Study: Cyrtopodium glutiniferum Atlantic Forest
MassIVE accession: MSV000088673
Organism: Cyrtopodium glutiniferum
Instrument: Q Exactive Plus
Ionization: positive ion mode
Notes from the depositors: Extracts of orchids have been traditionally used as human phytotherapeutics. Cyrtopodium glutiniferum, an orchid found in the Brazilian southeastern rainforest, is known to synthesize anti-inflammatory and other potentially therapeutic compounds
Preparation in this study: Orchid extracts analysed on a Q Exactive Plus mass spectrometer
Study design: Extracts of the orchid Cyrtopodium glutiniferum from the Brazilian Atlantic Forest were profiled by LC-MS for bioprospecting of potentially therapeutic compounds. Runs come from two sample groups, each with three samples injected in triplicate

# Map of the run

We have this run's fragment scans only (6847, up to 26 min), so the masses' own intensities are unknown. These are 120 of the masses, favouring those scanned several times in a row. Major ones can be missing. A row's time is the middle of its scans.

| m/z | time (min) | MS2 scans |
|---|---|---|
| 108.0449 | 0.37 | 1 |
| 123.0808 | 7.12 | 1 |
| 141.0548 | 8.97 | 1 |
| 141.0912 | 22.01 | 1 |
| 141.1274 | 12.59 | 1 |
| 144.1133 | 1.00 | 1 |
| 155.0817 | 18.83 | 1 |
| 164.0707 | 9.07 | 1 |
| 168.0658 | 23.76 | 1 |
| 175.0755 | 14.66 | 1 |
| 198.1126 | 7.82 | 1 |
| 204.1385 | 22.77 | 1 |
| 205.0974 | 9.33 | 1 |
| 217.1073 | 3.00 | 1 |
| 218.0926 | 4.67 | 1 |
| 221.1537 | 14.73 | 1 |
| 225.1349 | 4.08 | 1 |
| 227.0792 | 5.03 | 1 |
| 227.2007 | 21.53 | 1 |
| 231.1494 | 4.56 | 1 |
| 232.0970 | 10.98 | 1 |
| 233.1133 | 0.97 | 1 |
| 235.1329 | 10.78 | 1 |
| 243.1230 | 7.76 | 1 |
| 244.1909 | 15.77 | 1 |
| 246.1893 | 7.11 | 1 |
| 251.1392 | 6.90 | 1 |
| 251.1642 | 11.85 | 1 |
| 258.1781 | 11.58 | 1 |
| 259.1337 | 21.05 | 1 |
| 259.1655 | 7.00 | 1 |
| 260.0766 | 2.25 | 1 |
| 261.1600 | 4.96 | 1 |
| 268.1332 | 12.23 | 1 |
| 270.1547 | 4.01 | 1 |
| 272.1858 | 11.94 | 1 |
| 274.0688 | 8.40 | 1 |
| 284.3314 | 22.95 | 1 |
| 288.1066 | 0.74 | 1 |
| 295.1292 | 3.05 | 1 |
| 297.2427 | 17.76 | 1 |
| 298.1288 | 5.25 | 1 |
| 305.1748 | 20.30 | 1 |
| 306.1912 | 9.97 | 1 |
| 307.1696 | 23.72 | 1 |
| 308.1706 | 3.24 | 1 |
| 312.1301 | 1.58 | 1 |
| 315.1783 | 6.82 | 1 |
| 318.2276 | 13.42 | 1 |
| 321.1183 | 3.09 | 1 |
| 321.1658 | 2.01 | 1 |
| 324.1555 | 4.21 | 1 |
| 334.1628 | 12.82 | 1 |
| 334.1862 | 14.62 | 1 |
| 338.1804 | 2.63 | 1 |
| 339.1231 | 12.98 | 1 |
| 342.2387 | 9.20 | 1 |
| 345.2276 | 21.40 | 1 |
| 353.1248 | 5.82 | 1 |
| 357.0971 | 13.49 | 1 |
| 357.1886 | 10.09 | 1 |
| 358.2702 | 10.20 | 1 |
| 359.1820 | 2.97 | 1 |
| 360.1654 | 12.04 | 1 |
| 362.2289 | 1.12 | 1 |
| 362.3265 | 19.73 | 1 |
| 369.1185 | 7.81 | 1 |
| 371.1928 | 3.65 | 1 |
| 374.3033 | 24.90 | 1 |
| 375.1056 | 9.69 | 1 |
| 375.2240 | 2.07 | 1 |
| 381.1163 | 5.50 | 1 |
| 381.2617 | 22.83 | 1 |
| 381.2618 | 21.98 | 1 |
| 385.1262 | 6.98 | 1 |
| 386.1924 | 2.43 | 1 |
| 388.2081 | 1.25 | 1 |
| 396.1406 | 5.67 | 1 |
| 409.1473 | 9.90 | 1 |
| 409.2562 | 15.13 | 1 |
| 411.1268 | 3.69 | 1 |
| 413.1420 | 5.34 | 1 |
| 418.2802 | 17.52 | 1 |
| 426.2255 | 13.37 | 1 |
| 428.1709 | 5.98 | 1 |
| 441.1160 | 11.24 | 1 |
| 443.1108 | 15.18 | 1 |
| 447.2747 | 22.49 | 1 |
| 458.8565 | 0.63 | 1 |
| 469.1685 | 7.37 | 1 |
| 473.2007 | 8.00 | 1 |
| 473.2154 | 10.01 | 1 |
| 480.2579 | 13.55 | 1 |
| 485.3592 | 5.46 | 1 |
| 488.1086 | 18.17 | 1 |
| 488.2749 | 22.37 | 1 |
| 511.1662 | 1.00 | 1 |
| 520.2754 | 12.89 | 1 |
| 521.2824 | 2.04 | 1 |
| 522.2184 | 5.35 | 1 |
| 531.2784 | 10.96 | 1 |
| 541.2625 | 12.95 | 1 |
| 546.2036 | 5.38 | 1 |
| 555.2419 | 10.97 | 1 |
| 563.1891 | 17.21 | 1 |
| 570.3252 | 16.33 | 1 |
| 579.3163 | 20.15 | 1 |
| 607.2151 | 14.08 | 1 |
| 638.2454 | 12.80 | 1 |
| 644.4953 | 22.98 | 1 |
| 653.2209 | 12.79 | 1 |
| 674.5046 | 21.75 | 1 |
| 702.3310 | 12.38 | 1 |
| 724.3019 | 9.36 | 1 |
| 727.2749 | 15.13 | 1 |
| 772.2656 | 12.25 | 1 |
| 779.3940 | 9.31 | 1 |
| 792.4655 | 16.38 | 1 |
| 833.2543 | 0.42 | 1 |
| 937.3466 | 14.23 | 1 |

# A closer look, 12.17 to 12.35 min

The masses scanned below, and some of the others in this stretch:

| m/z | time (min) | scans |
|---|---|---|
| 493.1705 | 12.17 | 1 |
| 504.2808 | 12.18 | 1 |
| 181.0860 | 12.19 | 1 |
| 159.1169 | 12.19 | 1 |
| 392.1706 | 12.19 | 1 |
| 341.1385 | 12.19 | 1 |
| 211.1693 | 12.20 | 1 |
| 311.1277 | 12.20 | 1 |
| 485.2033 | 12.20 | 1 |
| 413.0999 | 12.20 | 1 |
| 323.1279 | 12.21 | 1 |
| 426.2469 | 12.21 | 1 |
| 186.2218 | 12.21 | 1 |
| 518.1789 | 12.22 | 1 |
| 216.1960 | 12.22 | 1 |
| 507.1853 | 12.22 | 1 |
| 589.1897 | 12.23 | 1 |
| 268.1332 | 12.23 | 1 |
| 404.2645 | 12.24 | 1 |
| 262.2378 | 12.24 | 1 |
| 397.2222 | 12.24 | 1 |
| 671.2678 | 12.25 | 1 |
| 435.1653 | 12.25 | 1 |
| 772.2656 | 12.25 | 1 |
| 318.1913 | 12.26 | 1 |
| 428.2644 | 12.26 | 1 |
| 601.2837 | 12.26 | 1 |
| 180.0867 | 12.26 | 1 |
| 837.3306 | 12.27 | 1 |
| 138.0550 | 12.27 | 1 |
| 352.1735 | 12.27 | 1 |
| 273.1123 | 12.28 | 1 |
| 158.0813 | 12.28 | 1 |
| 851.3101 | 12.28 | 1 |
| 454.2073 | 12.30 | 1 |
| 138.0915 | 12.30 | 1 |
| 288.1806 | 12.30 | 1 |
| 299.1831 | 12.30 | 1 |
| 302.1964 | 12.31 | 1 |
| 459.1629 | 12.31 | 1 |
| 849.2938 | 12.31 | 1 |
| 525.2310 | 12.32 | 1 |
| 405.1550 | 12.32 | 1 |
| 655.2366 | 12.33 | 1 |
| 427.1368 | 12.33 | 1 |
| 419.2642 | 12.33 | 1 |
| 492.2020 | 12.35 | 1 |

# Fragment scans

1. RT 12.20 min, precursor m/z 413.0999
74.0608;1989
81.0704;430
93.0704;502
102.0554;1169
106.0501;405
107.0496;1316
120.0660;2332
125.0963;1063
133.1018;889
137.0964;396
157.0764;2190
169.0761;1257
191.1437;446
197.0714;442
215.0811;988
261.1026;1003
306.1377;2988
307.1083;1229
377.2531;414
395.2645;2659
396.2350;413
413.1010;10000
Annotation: Composition C20H22KO7+; not identified further. This ion alone may not settle the call.

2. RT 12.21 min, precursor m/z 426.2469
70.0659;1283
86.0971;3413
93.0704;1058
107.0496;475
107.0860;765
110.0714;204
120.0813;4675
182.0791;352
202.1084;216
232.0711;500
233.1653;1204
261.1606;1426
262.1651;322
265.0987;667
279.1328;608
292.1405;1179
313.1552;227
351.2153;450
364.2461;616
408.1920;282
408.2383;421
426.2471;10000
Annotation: Best ion formula, uncertain: C20H37NNaO7+. This ion alone may not settle the call. (p = 0.68).
Peaks:
  426.2471 = C20H37NNaO7+ precursor
  408.2383 = C20H35NNaO6+ (H2O lost)
  351.2153 = C18H32NaO5+ (C2H5NO2 lost)
  292.1405 = C12H22NO7+ (C8H15Na lost)
  202.1084 = C9H16NO4+
  182.0791 = C7H13NNaO3+
  120.0813 = C8H10N+
  107.0860 = C8H11+
  107.0496 = C7H7O+
  93.0704 = C7H9+
  86.0971 = C5H12N+
  70.0659 = C4H8N+

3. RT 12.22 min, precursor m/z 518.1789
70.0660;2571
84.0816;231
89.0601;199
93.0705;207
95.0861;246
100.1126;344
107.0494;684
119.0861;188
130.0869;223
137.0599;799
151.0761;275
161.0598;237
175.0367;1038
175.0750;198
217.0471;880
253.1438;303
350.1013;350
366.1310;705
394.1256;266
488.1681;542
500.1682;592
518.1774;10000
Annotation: Low-mass fragments fit 151.0761 C9H11O2+, 130.0869 C6H12NO2+, 119.0861 C9H11+, 107.0494 C7H7O+, 100.1126 C6H14N+, 95.0861 C7H11+, 93.0705 C7H9+, 89.0601 C4H9O2+, 84.0816 C5H10N+. No confident formula. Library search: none.

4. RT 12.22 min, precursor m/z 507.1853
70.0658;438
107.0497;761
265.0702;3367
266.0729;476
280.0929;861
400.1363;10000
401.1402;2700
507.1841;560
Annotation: Low-mass fragments fit 107.0497 C7H7O+. Candidate ion formulas, none certain: C24H26F3N4O5+ 0.09. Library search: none.

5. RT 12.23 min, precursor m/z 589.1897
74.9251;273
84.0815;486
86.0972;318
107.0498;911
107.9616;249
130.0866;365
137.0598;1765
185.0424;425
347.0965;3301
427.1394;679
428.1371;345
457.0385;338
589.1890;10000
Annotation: Losses from the precursor: C6H10O5 to 427.1394. Low-mass fragments fit 130.0866 C6H12NO2+, 107.0498 C7H7O+, 86.0972 C5H12N+, 84.0815 C5H10N+. No confident formula. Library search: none.

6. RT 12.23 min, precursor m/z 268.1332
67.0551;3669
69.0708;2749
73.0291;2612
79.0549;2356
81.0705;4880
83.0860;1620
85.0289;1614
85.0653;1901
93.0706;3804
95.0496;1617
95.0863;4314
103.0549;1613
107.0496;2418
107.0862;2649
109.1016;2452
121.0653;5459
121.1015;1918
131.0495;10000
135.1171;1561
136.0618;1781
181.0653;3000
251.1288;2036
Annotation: Best ion formula, uncertain: C17H18NO2+. (p = 0.60).
Peaks:
  181.0653 = C13H9O+ (C4H9NO lost)
  131.0495 = C9H7O+ (C8H11NO lost)
  121.1015 = C9H13+ (C8H5NO2 lost)
  121.0653 = C8H9O+ (C9H9NO lost)
  109.1016 = C8H13+ (C9H5NO2 lost)
  107.0862 = C8H11+ (C9H7NO2 lost)
  107.0496 = C7H7O+ (C10H11NO lost)
  103.0549 = C8H7+ (C9H11NO2 lost)
  95.0863 = C7H11+ (C10H7NO2 lost)
  95.0496 = C6H7O+ (C11H11NO lost)
  93.0706 = C7H9+ (C10H9NO2 lost)
  85.0653 = C5H9O+ (C12H9NO lost)
  85.0289 = C4H5O2+ (C13H13N lost)
  83.0860 = C6H11+ (C11H7NO2 lost)
  81.0705 = C6H9+ (C11H9NO2 lost)
  79.0549 = C6H7+ (C11H11NO2 lost)
  73.0291 = C3H5O2+ (C14H13N lost)
  69.0708 = C5H9+ (C12H9NO2 lost)
  67.0551 = C5H7+

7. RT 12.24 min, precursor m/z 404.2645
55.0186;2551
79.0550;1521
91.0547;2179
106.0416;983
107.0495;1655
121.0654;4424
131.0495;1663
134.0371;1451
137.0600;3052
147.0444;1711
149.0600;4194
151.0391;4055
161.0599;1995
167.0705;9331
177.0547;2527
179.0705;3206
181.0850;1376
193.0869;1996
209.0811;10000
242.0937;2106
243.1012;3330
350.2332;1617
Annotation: Best ion formula, uncertain: C20H38NO7+. (p = 0.65).
Peaks:
  350.2332 = C20H32NO4+ (3 H2O lost)
  209.0811 = C11H13O4+
  193.0869 = C11H13O3+
  179.0705 = C10H11O3+
  177.0547 = C10H9O3+
  167.0705 = C9H11O3+
  161.0599 = C10H9O2+
  151.0391 = C8H7O3+
  149.0600 = C9H9O2+
  147.0444 = C9H7O2+
  137.0600 = C8H9O2+
  134.0371 = C8H6O2+•
  131.0495 = C9H7O+
  121.0654 = C8H9O+
  107.0495 = C7H7O+
  91.0547 = C7H7+
  79.0550 = C6H7+
  55.0186 = C3H3O+

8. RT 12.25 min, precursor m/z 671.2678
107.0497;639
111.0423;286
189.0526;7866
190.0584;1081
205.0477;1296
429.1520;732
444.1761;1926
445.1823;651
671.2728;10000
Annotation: Likely formula C33H44O13 ([M+Na]+, ion C33H44NaO13+). (p = 0.94).
Peaks:
  671.2728 = C33H44NaO13+ precursor
  444.1761 = C22H29NaO8+•
  205.0477 = C9H10NaO4+
  189.0526 = C9H10NaO3+
  107.0497 = C7H7O+

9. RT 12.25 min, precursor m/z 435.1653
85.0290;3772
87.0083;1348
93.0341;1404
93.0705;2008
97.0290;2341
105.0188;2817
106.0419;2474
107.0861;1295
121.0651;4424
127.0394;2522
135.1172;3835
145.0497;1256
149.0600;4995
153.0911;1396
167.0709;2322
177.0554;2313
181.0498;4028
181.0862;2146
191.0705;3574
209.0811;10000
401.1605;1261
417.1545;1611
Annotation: Composition C22H27O9+; not identified further. (p = 0.97).
Peaks:
  209.0811 = C11H13O4+
  191.0705 = C11H11O3+
  181.0862 = C10H13O3+
  181.0498 = C9H9O4+
  177.0554 = C10H9O3+
  167.0709 = C9H11O3+
  153.0911 = C9H13O2+
  149.0600 = C9H9O2+
  145.0497 = C6H9O4+
  135.1172 = C10H15+
  127.0394 = C6H7O3+
  121.0651 = C8H9O+
  107.0861 = C8H11+
  106.0419 = C7H6O+•
  105.0188 = C3H5O4+
  97.0290 = C5H5O2+
  93.0705 = C7H9+
  93.0341 = C6H5O+
  87.0083 = C3H3O3+
  85.0290 = C4H5O2+

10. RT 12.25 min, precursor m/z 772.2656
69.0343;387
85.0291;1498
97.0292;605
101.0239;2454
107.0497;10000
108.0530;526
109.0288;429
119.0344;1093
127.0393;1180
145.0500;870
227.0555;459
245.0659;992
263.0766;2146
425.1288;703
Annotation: Likely formula C34H42O19 ([M+NH4]+, ion C34H46NO19+). (p = 0.87).
Peaks:
  263.0766 = C10H15O8+
  245.0659 = C10H13O7+
  227.0555 = C10H11O6+
  145.0500 = C6H9O4+
  127.0393 = C6H7O3+
  119.0344 = C4H7O4+
  109.0288 = C6H5O2+
  107.0497 = C7H7O+
  101.0239 = C4H5O3+
  97.0292 = C5H5O2+
  85.0291 = C4H5O2+

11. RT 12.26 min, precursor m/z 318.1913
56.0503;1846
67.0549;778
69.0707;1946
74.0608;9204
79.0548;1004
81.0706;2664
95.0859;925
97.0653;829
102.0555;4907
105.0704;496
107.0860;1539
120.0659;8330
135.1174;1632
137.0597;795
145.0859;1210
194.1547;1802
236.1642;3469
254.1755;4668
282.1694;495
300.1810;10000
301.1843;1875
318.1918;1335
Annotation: Likely formula C15H27NO6 ([M+H]+, ion C15H28NO6+). (p = 1.00).
Peaks:
  318.1918 = C15H28NO6+ precursor
  300.1810 = C15H26NO5+ (H2O lost)
  254.1755 = C14H24NO3+ (CH2O2 + H2O lost)
  194.1547 = C12H20NO+ (C3H8O5 lost)
  145.0859 = C7H13O3+ (C8H15NO3 lost)
  137.0597 = C8H9O2+
  135.1174 = C10H15+ (C5H13NO6 lost)
  120.0659 = C4H10NO3+ (C11H18O3 lost)
  107.0860 = C8H11+
  105.0704 = C8H9+
  102.0555 = C4H8NO2+
  97.0653 = C6H9O+
  95.0859 = C7H11+
  81.0706 = C6H9+
  79.0548 = C6H7+
  74.0608 = C3H8NO+
  69.0707 = C5H9+
  67.0549 = C5H7+
  56.0503 = C3H6N+
Candidates for C15H27NO6 [M+H]+, with the chance of each:
  0.12 CC(O)C(NC(=O)CCCCCCCCCC(=O)O)C(=O)O (in silico)
  0.88 none of these

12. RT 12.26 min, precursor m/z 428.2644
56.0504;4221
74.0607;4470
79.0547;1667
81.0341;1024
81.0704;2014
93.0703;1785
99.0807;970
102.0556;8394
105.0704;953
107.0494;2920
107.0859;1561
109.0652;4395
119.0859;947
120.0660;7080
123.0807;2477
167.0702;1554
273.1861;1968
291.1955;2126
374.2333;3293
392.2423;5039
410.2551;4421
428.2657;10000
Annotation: Best ion formula, uncertain: C22H38NO7+. (p = 0.84).
Peaks:
  428.2657 = C22H38NO7+ precursor
  410.2551 = C22H36NO6+ (H2O lost)
  374.2333 = C22H32NO4+ (3 H2O lost)
  167.0702 = C9H11O3+
  123.0807 = C8H11O+
  120.0660 = C4H10NO3+
  119.0859 = C9H11+
  109.0652 = C7H9O+
  107.0859 = C8H11+
  107.0494 = C7H7O+
  105.0704 = C8H9+
  102.0556 = C4H8NO2+
  99.0807 = C6H11O+
  93.0703 = C7H9+
  81.0704 = C6H9+
  81.0341 = C5H5O+
  79.0547 = C6H7+
  74.0607 = C3H8NO+
  56.0504 = C3H6N+

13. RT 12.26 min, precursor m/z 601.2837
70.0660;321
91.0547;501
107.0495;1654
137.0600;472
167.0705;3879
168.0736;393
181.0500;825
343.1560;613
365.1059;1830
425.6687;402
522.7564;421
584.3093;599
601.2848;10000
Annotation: Likely formula C27H46O13 ([M+Na]+, ion C27H46NaO13+). A better scan would help confirm this. (p = 0.91).
Peaks:
  601.2848 = C27H46NaO13+ precursor
  181.0500 = C9H9O4+
  167.0705 = C9H11O3+
  137.0600 = C8H9O2+
  107.0495 = C7H7O+
  91.0547 = C7H7+

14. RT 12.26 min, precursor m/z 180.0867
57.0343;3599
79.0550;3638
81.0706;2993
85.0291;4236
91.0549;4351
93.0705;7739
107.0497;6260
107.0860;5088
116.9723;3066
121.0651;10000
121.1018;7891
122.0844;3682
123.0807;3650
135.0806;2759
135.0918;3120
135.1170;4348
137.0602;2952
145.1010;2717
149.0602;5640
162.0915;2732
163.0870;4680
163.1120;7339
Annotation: Composition C6H14NO5+; not identified further. This ion alone may not settle the call. Some main peaks are unassigned, so the spectrum may be mixed.

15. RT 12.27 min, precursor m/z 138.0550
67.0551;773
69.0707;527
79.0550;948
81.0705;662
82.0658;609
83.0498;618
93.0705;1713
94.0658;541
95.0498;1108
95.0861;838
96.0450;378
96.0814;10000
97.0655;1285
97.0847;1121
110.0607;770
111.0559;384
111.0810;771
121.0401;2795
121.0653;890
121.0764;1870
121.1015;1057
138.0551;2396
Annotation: Best ion formula, uncertain: C7H8NO2+. A better scan would help confirm this. Some main peaks are unassigned, so the spectrum may be mixed.

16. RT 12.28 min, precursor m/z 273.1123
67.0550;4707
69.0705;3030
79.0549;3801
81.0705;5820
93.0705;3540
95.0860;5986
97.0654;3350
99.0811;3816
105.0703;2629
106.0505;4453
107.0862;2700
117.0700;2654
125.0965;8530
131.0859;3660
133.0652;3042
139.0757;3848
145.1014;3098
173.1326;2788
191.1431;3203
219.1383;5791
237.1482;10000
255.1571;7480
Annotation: Best ion formula, uncertain: C16H17O4+. (p = 0.71).
Peaks:
  173.1326 = C13H17+ (C3O4 lost)
  145.1014 = C11H13+ (C5H4O4 lost)
  139.0757 = C8H11O2+ (C8H6O2 lost)
  133.0652 = C9H9O+ (C7H8O3 lost)
  131.0859 = C10H11+ (C6H6O4 lost)
  125.0965 = C8H13O+ (C8H4O3 lost)
  117.0700 = C9H9+ (C7H8O4 lost)
  107.0862 = C8H11+ (C8H6O4 lost)
  105.0703 = C8H9+ (C8H8O4 lost)
  99.0811 = C6H11O+ (C10H6O3 lost)
  97.0654 = C6H9O+ (C10H8O3 lost)
  95.0860 = C7H11+ (C9H6O4 lost)
  93.0705 = C7H9+ (C9H8O4 lost)
  81.0705 = C6H9+ (C10H8O4 lost)
  79.0549 = C6H7+ (C10H10O4 lost)
  69.0705 = C5H9+
  67.0550 = C5H7+

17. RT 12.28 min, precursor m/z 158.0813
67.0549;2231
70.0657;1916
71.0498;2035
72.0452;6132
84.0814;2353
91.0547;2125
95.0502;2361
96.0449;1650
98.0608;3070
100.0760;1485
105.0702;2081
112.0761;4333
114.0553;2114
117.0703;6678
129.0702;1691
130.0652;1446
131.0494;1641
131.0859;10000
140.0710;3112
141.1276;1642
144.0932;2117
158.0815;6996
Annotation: Likely formula C7H11NO3 ([M+H]+, ion C7H12NO3+). (p = 0.74).
Peaks:
  158.0815 = C7H12NO3+ precursor
  140.0710 = C7H10NO2+ (H2O lost)
  114.0553 = C5H8NO2+ (C2H4O lost)
  112.0761 = C6H10NO+ (CH2O2 lost)
  100.0760 = C5H10NO+ (C2H2O2 lost)
  98.0608 = C5H8NO+ (C2H4O2 lost)
  96.0449 = C5H6NO+ (C2H6O2 lost)
  95.0502 = C6H7O+ (CH5NO2 lost)
  84.0814 = C5H10N+ (C2H2O3 lost)
  72.0452 = C3H6NO+ (C4H6O2 lost)
  71.0498 = C4H7O+ (C3H5NO2 lost)
  70.0657 = C4H8N+ (C3H4O3 lost)
  67.0549 = C5H7+ (C2H5NO3 lost)

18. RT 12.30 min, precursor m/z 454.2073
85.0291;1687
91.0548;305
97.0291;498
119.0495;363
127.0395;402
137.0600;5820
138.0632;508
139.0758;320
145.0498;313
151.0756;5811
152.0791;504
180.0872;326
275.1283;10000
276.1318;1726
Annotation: Likely formula C22H28O9 ([M+NH4]+, ion C22H32NO9+). (p = 1.00). Class: Stilbenes.
Peaks:
  275.1283 = C16H19O4+ (C6H13NO5 lost)
  151.0756 = C9H11O2+
  137.0600 = C8H9O2+
  127.0395 = C6H7O3+
  97.0291 = C5H5O2+
  85.0291 = C4H5O2+
Candidates for C22H28O9 [M+NH4]+, with the chance of each:
  0.09 COc1cc(O)cc(CCc2cc(OC)cc(OC3OC(CO)C(O)C(O)C3O)c2)c1
  0.04 COc1cc(CCc2cccc(O)c2OC)cc(OC2OC(CO)C(O)C(O)C2O)c1 (in silico)
  0.87 none of these

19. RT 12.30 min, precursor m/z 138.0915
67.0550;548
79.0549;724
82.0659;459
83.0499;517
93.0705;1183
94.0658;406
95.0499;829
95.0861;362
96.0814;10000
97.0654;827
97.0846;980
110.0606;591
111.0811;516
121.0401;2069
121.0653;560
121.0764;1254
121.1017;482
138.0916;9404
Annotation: Composition C8H12NO+; not identified further. (p = 1.00).
Peaks:
  138.0916 = C8H12NO+ precursor
  121.0653 = C8H9O+ (NH3 lost)
  111.0811 = C7H11O+ (HCN lost)
  110.0606 = C6H8NO+ (C2H4 lost)
  97.0654 = C6H9O+ (C2H3N lost)
  96.0814 = C6H10N+ (C2H2O lost)
  95.0499 = C6H7O+ (C2H5N lost)
  94.0658 = C6H8N+ (C2H4O lost)
  93.0705 = C7H9+ (CH3NO lost)
  83.0499 = C5H7O+ (C3H5N lost)
  82.0659 = C5H8N+ (C3H4O lost)
  79.0549 = C6H7+ (C2H5NO lost)
  67.0550 = C5H7+ (C3H5NO lost)

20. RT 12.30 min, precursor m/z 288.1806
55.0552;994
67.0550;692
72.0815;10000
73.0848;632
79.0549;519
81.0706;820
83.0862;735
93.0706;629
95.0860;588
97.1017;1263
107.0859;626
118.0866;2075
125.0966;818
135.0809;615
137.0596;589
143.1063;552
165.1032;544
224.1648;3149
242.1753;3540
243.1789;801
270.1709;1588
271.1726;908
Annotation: Likely formula C14H25NO5 ([M+H]+, ion C14H26NO5+). (p = 0.98). Class: Carboxylic acids and derivatives.
Peaks:
  270.1709 = C14H24NO4+ (H2O lost)
  242.1753 = C13H24NO3+ (CH2O2 lost)
  224.1648 = C13H22NO2+ (CH2O2 + H2O lost)
  143.1063 = C8H15O2+ (C6H11NO3 lost)
  137.0596 = C8H9O2+
  135.0809 = C9H11O+
  125.0966 = C8H13O+ (C6H13NO4 lost)
  118.0866 = C5H12NO2+ (C9H14O3 lost)
  107.0859 = C8H11+ (C6H15NO5 lost)
  97.1017 = C7H13+ (C7H13NO5 lost)
  95.0860 = C7H11+ (C7H15NO5 lost)
  93.0706 = C7H9+ (C7H17NO5 lost)
  83.0862 = C6H11+
  81.0706 = C6H9+
  79.0549 = C6H7+
  72.0815 = C4H10N+
  67.0550 = C5H7+
  55.0552 = C4H7+
Candidates for C14H25NO5 [M+H]+, with the chance of each:
  0.18 CC(C)C(NC(=O)CCCCCCCC(=O)O)C(=O)O (in silico)
  0.82 none of these

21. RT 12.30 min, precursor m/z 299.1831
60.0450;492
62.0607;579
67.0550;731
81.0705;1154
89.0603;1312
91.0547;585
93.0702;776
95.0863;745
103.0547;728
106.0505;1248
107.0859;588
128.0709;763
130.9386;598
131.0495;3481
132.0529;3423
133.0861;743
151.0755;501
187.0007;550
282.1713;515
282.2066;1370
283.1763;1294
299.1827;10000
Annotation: Low-mass fragments fit 133.0861 C6H13O3+, 107.0859 C8H11+, 106.0505 C3H8NO3+, 103.0547 C8H7+, 95.0863 C7H11+, 93.0702 C7H9+, 91.0547 C7H7+, 89.0603 C4H9O2+, 81.0705 C6H9+, 67.0550 C5H7+, 62.0607 C2H8NO+, 60.0450 C2H6NO+. No confident formula. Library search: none.

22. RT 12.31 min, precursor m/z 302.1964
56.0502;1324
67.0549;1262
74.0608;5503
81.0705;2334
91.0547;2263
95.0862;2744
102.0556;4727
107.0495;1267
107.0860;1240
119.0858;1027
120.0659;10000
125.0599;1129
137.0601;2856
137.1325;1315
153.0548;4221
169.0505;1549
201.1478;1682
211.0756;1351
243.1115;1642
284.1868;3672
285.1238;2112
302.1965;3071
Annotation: Likely formula C15H27NO5 ([M+H]+, ion C15H28NO5+). (p = 0.96).
Peaks:
  302.1965 = C15H28NO5+ precursor
  284.1868 = C15H26NO4+ (H2O lost)
  153.0548 = C8H9O3+
  137.1325 = C10H17+ (C5H11NO5 lost)
  137.0601 = C8H9O2+
  125.0599 = C7H9O2+ (C8H19NO3 lost)
  120.0659 = C4H10NO3+ (C11H18O2 lost)
  119.0858 = C9H11+
  107.0860 = C8H11+ (C7H17NO5 lost)
  107.0495 = C7H7O+
  102.0556 = C4H8NO2+
  95.0862 = C7H11+
  91.0547 = C7H7+
  81.0705 = C6H9+
  74.0608 = C3H8NO+
  67.0549 = C5H7+
  56.0502 = C3H6N+

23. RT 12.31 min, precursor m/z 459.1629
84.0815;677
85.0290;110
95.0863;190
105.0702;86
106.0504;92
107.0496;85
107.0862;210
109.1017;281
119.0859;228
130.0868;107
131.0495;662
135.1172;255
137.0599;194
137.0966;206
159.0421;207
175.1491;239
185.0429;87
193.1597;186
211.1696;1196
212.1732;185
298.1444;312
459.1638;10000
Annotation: Appears at about the same time as scan 18, and the two masses fit one molecule, C22H28O9, as [M+NH4]+ there and [M+Na]+ here. Going by this scan only: Low-mass fragments fit 137.0966 C9H13O+, 135.1172 C10H15+, 130.0868 C6H12NO2+, 119.0859 C9H11+, 109.1017 C8H13+, 107.0862 C8H11+, 107.0496 C7H7O+, 106.0504 C3H8NO3+, 105.0702 C8H9+, 95.0863 C7H11+, 85.0290 C4H5O2+, 84.0815 C5H10N+. No confident formula. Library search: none.

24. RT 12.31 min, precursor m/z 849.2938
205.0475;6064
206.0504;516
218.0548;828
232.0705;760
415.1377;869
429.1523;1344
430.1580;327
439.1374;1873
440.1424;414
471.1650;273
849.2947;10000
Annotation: Likely formula C42H50O17 ([M+Na]+, ion C42H50NaO17+). (p = 0.72).
Peaks:
  849.2947 = C42H50NaO17+ precursor
  471.1650 = C23H28NaO9+
  439.1374 = C22H24NaO8+
  415.1377 = C20H24NaO8+
  205.0475 = C9H10NaO4+

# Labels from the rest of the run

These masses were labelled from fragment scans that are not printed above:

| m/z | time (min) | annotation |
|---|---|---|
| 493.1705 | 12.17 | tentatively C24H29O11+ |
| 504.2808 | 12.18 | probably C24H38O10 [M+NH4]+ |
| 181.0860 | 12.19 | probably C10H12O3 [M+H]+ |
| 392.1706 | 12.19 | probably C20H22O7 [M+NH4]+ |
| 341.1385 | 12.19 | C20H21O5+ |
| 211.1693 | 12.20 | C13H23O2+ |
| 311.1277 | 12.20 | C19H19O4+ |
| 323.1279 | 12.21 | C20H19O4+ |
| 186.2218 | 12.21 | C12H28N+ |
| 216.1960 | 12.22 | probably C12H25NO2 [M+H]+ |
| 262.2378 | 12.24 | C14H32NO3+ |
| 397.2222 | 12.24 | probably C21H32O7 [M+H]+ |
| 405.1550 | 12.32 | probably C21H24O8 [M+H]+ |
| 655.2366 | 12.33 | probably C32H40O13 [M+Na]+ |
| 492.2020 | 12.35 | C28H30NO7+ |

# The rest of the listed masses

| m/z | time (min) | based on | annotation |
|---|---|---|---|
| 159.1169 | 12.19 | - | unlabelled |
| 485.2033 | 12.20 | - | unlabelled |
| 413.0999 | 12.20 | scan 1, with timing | probably [M+K]+ of the molecule that gives 392.1706 (C20H22O7) |
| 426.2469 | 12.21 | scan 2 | tentatively C20H37NNaO7+ |
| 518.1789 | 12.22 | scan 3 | unlabelled |
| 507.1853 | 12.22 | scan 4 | unlabelled |
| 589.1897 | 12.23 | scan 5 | unlabelled |
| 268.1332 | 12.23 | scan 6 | tentatively C17H18NO2+ |
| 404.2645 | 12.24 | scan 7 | tentatively C20H38NO7+ |
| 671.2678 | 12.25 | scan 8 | probably C33H44O13 [M+Na]+ |
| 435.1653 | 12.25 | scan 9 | C22H27O9+ |
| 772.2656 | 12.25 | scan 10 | probably C34H42O19 [M+NH4]+ |
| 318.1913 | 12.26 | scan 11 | probably C15H27NO6 [M+H]+ |
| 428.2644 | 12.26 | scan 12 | tentatively C22H38NO7+ |
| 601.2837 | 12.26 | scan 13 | probably C27H46O13 [M+Na]+ |
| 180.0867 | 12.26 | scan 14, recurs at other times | probably C6H14NO5+ (the spectrum may be mixed) (perhaps background, or a peak's tail) |
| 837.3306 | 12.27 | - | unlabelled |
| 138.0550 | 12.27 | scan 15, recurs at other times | tentatively C7H8NO2+ (the spectrum may be mixed) (perhaps background, or a peak's tail) |
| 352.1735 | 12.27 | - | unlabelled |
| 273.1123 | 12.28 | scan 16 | tentatively C16H17O4+ |
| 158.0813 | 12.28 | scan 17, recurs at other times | probably C7H11NO3 [M+H]+ (perhaps background, or a peak's tail) |
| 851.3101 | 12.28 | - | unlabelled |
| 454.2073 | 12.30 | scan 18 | probably C22H28O9 [M+NH4]+ |
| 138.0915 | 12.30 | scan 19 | C8H12NO+ |
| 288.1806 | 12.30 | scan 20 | probably C14H25NO5 [M+H]+ |
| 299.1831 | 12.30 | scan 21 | unlabelled |
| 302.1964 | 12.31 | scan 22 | probably C15H27NO5 [M+H]+ |
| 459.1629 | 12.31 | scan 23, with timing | probably [M+Na]+ of the molecule that gives 454.2073 (C22H28O9) |
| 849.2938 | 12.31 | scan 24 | probably C42H50O17 [M+Na]+ |
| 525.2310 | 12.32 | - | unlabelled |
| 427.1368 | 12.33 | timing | probably [M+Na]+ of the molecule that gives 405.1550 (C21H24O8) |
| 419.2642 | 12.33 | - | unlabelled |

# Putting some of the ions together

- At 12.19 min, 2 masses probably come from one molecule, C20H22O7: 392.1706 [M+NH4]+ and 413.0999 [M+K]+.
- At 12.30 min, 2 masses probably come from one molecule, C22H28O9: 454.2073 [M+NH4]+ and 459.1629 [M+Na]+.
- At 12.32 min, 2 masses probably come from one molecule, C21H24O8: 405.1550 [M+H]+ and 427.1368 [M+Na]+.